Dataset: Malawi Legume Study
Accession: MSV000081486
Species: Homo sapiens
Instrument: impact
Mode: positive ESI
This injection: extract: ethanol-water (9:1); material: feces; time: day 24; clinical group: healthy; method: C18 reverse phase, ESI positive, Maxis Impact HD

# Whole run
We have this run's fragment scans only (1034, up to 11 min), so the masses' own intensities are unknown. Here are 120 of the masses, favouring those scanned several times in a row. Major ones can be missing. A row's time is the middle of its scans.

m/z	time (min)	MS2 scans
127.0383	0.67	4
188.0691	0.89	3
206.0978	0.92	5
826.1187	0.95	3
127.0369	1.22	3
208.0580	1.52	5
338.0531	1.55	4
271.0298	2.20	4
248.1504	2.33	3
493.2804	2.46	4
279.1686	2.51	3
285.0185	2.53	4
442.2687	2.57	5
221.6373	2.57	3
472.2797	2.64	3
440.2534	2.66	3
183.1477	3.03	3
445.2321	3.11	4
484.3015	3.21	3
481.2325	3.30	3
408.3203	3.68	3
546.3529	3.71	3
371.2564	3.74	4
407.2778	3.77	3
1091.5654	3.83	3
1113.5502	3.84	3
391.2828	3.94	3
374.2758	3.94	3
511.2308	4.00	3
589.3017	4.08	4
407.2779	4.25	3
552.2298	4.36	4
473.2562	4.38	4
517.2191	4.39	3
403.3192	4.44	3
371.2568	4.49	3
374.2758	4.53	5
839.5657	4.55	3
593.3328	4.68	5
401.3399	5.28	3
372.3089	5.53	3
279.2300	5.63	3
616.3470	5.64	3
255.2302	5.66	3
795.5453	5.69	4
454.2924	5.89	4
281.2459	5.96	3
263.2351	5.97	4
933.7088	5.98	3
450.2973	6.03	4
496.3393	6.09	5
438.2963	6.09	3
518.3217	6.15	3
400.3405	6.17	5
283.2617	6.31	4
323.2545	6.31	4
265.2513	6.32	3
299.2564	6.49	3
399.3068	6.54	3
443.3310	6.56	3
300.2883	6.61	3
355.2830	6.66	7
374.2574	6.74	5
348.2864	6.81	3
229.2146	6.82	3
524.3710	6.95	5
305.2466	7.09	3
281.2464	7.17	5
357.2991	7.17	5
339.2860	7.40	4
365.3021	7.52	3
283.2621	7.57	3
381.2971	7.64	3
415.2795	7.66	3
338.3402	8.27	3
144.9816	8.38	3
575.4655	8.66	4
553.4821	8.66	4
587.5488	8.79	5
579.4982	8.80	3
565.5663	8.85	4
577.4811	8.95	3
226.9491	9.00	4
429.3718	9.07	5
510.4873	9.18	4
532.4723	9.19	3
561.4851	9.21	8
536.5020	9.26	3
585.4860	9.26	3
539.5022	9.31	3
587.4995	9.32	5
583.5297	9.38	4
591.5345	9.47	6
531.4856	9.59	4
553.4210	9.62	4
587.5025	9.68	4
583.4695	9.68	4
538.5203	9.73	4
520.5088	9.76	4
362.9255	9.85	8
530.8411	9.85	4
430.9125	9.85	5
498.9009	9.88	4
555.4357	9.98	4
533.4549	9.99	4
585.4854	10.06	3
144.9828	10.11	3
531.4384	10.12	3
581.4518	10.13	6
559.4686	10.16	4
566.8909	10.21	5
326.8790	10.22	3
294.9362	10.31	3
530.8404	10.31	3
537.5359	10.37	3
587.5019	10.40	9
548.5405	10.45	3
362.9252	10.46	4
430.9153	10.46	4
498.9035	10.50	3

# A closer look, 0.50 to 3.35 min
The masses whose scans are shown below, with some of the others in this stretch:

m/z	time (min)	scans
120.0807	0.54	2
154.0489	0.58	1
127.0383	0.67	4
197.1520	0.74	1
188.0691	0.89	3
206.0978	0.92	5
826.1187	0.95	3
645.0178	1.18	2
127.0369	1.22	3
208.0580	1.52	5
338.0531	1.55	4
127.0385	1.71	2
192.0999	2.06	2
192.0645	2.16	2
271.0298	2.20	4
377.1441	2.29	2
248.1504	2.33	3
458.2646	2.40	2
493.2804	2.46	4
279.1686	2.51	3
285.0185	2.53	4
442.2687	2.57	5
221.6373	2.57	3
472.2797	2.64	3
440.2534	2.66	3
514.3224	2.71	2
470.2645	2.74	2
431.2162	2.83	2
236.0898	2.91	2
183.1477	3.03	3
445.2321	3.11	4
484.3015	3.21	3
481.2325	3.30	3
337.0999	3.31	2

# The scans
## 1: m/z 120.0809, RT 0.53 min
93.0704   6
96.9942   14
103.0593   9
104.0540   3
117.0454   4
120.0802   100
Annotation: Composition C8H10N+; not identified further. A better scan would help confirm this.

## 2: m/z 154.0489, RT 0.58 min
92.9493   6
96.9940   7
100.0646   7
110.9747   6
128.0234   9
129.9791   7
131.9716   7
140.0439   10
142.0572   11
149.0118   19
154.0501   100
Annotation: Tentative composition C7H8NO3+. A better scan would help confirm this.

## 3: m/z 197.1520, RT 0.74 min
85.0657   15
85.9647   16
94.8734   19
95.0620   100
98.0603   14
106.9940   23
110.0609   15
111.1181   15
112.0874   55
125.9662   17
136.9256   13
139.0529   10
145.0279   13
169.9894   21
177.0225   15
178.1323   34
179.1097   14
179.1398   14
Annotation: Formula: undetermined. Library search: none.

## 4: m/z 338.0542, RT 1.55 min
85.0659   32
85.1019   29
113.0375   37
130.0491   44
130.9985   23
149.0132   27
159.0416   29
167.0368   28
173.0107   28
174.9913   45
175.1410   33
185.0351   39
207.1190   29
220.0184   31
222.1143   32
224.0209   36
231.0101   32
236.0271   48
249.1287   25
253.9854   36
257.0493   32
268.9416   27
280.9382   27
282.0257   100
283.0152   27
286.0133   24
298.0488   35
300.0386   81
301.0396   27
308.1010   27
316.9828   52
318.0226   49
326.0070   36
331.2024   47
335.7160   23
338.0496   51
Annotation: By mass alone: 85.1019 C6H13+, 85.0659 C5H9O+. Formula: undetermined. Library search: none.

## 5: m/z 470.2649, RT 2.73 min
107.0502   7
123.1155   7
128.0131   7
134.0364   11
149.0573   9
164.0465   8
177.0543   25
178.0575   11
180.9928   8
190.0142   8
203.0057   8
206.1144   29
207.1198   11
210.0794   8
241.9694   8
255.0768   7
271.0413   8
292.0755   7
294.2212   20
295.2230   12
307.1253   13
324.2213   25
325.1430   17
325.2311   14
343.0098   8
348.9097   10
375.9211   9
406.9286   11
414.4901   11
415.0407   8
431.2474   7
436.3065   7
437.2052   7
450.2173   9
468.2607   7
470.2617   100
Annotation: Likely formula C26H35N3O5 ([M+H]+, ion C26H36N3O5+). A better scan would help confirm this.
Assigned peaks: 470.2617 C26H36N3O5+ (precursor) | 325.1430 C20H21O4+ (C6H15N3O lost) | 294.2212 C21H28N+ (C5H8N2O5 lost) | 255.0768 C14H11N2O3+ | 177.0543 C10H9O3+ | 123.1155 C9H15+ | 107.0502 C7H7O+

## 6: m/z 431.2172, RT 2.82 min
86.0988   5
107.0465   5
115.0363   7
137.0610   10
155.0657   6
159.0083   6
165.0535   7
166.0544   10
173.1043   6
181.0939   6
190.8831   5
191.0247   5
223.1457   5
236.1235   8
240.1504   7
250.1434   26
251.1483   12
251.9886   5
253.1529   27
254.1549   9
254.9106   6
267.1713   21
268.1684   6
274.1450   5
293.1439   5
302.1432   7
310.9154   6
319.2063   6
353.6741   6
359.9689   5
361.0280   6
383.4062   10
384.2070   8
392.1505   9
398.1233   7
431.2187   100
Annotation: Tentative composition C23H31N2O6+. A better scan would help confirm this.
Assigned peaks: 431.2187 C23H31N2O6+ (precursor) | 274.1450 C16H20NO3+ (C7H11NO3 lost) | 268.1684 C18H22NO+ (C5H9NO5 lost) | 253.1529 C13H21N2O3+ (C10H10O3 lost) | 250.1434 C14H20NO3+ (C9H11NO3 lost) | 223.1457 C17H19+ | 165.0535 C9H9O3+ | 155.0657 C3H11N2O5+

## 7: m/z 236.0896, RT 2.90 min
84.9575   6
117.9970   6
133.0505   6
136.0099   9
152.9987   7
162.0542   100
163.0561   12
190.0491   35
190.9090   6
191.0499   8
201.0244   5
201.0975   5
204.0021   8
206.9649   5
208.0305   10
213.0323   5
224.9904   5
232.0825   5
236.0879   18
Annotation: Likely formula C12H13NO4 ([M+H]+, ion C12H14NO4+). A better scan would help confirm this.
Assigned peaks: 190.0491 C10H8NO3+ (C2H6O lost) | 162.0542 C9H8NO2+ (C3H6O2 lost) | 133.0505 C5H9O4+ (C7H5N lost)

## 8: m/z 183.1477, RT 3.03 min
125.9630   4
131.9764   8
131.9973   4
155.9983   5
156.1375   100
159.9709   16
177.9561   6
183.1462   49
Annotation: Likely formula C10H18N2O ([M+H]+, ion C10H19N2O+). A better scan would help confirm this.
Assigned peaks: 156.1375 C9H18NO+ (HCN lost)

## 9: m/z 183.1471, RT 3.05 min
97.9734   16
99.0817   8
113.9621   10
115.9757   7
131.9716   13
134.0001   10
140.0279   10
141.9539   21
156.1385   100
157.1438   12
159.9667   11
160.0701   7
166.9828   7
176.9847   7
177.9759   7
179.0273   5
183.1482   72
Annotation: Likely formula C10H18N2O ([M+H]+, ion C10H19N2O+).

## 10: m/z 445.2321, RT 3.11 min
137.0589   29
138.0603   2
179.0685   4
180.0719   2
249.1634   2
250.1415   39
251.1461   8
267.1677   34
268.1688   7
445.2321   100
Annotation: Tentatively JBIR-94, COc1cc(CCC(=O)NCCCCNC(=O)CCc2ccc(O)c(OC)c2)ccc1O (C24H32N2O6, [M+H]+). Likely class: Phenols.
Chance of each structure for C24H32N2O6 [M+H]+: JBIR-94, COc1cc(CCC(=O)NCCCCNC(=O)CCc2ccc(O)c(OC)c2)ccc1O, p=0.66 | other, p=0.34
Assigned peaks: 445.2321 C24H33N2O6+ (precursor) | 267.1677 C14H23N2O3+ (C10H10O3 lost) | 250.1415 C14H20NO3+ (C10H13NO3 lost) | 249.1634 C19H21+ (C5H12N2O6 lost) | 179.0685 C10H11O3+ | 137.0589 C8H9O2+

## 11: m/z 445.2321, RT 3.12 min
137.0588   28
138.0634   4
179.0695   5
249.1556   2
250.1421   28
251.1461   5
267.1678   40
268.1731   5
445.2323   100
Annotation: Tentatively JBIR-94, COc1cc(CCC(=O)NCCCCNC(=O)CCc2ccc(O)c(OC)c2)ccc1O (C24H32N2O6, [M+H]+). Likely class: Phenols.
Chance of each structure for C24H32N2O6 [M+H]+: JBIR-94, COc1cc(CCC(=O)NCCCCNC(=O)CCc2ccc(O)c(OC)c2)ccc1O, p=0.66 | other, p=0.34
Assigned peaks: 445.2323 C24H33N2O6+ (precursor) | 267.1678 C14H23N2O3+ (C10H10O3 lost) | 250.1421 C14H20NO3+ (C10H13NO3 lost) | 179.0695 C10H11O3+ | 137.0588 C8H9O2+

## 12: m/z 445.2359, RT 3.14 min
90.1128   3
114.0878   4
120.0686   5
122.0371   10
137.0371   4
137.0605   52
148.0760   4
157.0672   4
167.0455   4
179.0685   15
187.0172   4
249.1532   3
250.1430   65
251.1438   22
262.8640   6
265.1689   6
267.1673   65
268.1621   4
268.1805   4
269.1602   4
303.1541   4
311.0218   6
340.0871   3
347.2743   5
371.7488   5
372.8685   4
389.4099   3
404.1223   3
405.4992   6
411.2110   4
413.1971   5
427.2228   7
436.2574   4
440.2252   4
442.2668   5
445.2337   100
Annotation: Tentative formulas, best first: C21H37N2O6S+, score 0.19. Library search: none.

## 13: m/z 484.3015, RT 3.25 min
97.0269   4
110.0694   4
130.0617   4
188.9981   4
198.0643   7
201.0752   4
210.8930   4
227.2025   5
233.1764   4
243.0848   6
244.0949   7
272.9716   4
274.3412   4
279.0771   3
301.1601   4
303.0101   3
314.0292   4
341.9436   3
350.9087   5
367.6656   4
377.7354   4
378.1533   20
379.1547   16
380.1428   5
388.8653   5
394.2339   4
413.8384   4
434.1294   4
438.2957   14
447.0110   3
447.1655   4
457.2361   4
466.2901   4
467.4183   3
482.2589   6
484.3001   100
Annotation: Mass differences fit H2O to 466.2901, CH2O2 to 438.2957. Formula: undetermined. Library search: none.

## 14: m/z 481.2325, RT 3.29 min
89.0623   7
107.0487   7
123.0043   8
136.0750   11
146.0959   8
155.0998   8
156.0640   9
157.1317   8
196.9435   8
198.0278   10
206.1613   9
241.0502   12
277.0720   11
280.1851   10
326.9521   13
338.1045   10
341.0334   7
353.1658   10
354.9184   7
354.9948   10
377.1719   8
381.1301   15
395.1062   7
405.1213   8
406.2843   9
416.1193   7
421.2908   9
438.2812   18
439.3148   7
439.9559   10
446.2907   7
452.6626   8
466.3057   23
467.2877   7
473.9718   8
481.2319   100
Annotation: Tentative composition C25H34N2NaO6+. This ion alone may not settle the call.

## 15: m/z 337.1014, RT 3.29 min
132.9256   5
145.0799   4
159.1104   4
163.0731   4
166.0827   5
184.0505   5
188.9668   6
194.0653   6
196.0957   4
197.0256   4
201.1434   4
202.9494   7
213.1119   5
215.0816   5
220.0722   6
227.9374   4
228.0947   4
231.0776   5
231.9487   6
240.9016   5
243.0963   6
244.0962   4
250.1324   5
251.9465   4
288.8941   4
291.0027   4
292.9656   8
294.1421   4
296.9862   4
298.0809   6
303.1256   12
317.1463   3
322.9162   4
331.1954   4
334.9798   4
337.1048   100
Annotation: Composition C18H18NaO5+; not identified further. This ion alone may not settle the call.

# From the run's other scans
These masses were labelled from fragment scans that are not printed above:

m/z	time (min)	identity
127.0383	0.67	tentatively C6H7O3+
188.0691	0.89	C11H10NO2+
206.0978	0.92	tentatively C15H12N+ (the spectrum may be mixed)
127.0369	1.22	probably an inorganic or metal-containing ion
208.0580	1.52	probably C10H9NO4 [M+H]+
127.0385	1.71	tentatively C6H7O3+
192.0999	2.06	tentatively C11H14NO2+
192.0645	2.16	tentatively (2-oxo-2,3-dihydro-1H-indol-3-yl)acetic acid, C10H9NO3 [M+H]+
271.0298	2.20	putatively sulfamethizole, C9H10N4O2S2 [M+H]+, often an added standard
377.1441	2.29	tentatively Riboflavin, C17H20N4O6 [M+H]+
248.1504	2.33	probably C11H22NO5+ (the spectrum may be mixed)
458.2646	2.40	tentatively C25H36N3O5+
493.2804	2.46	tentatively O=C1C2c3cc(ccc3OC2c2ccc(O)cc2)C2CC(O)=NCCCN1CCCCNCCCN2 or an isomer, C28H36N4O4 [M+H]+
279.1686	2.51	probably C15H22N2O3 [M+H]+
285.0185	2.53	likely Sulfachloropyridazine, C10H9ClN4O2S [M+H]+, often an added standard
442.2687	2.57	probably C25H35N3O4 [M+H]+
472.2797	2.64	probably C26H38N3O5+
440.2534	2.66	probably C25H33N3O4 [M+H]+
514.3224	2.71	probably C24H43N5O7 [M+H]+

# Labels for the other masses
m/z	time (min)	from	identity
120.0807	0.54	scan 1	probably C8H10N+
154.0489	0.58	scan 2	tentatively C7H8NO3+
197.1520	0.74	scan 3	unknown
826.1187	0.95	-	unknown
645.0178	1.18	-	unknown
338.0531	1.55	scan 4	unknown
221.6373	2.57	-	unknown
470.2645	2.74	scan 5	probably C26H35N3O5 [M+H]+
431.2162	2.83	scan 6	tentatively C23H31N2O6+
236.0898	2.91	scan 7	probably C12H13NO4 [M+H]+
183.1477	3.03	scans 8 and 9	probably C10H18N2O [M+H]+
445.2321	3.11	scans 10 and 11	tentatively JBIR-94, C24H32N2O6 [M+H]+
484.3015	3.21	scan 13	unknown
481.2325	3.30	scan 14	tentatively C25H34N2NaO6+
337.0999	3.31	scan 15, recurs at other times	probably C18H18NaO5+ (perhaps background, or a peak's tail)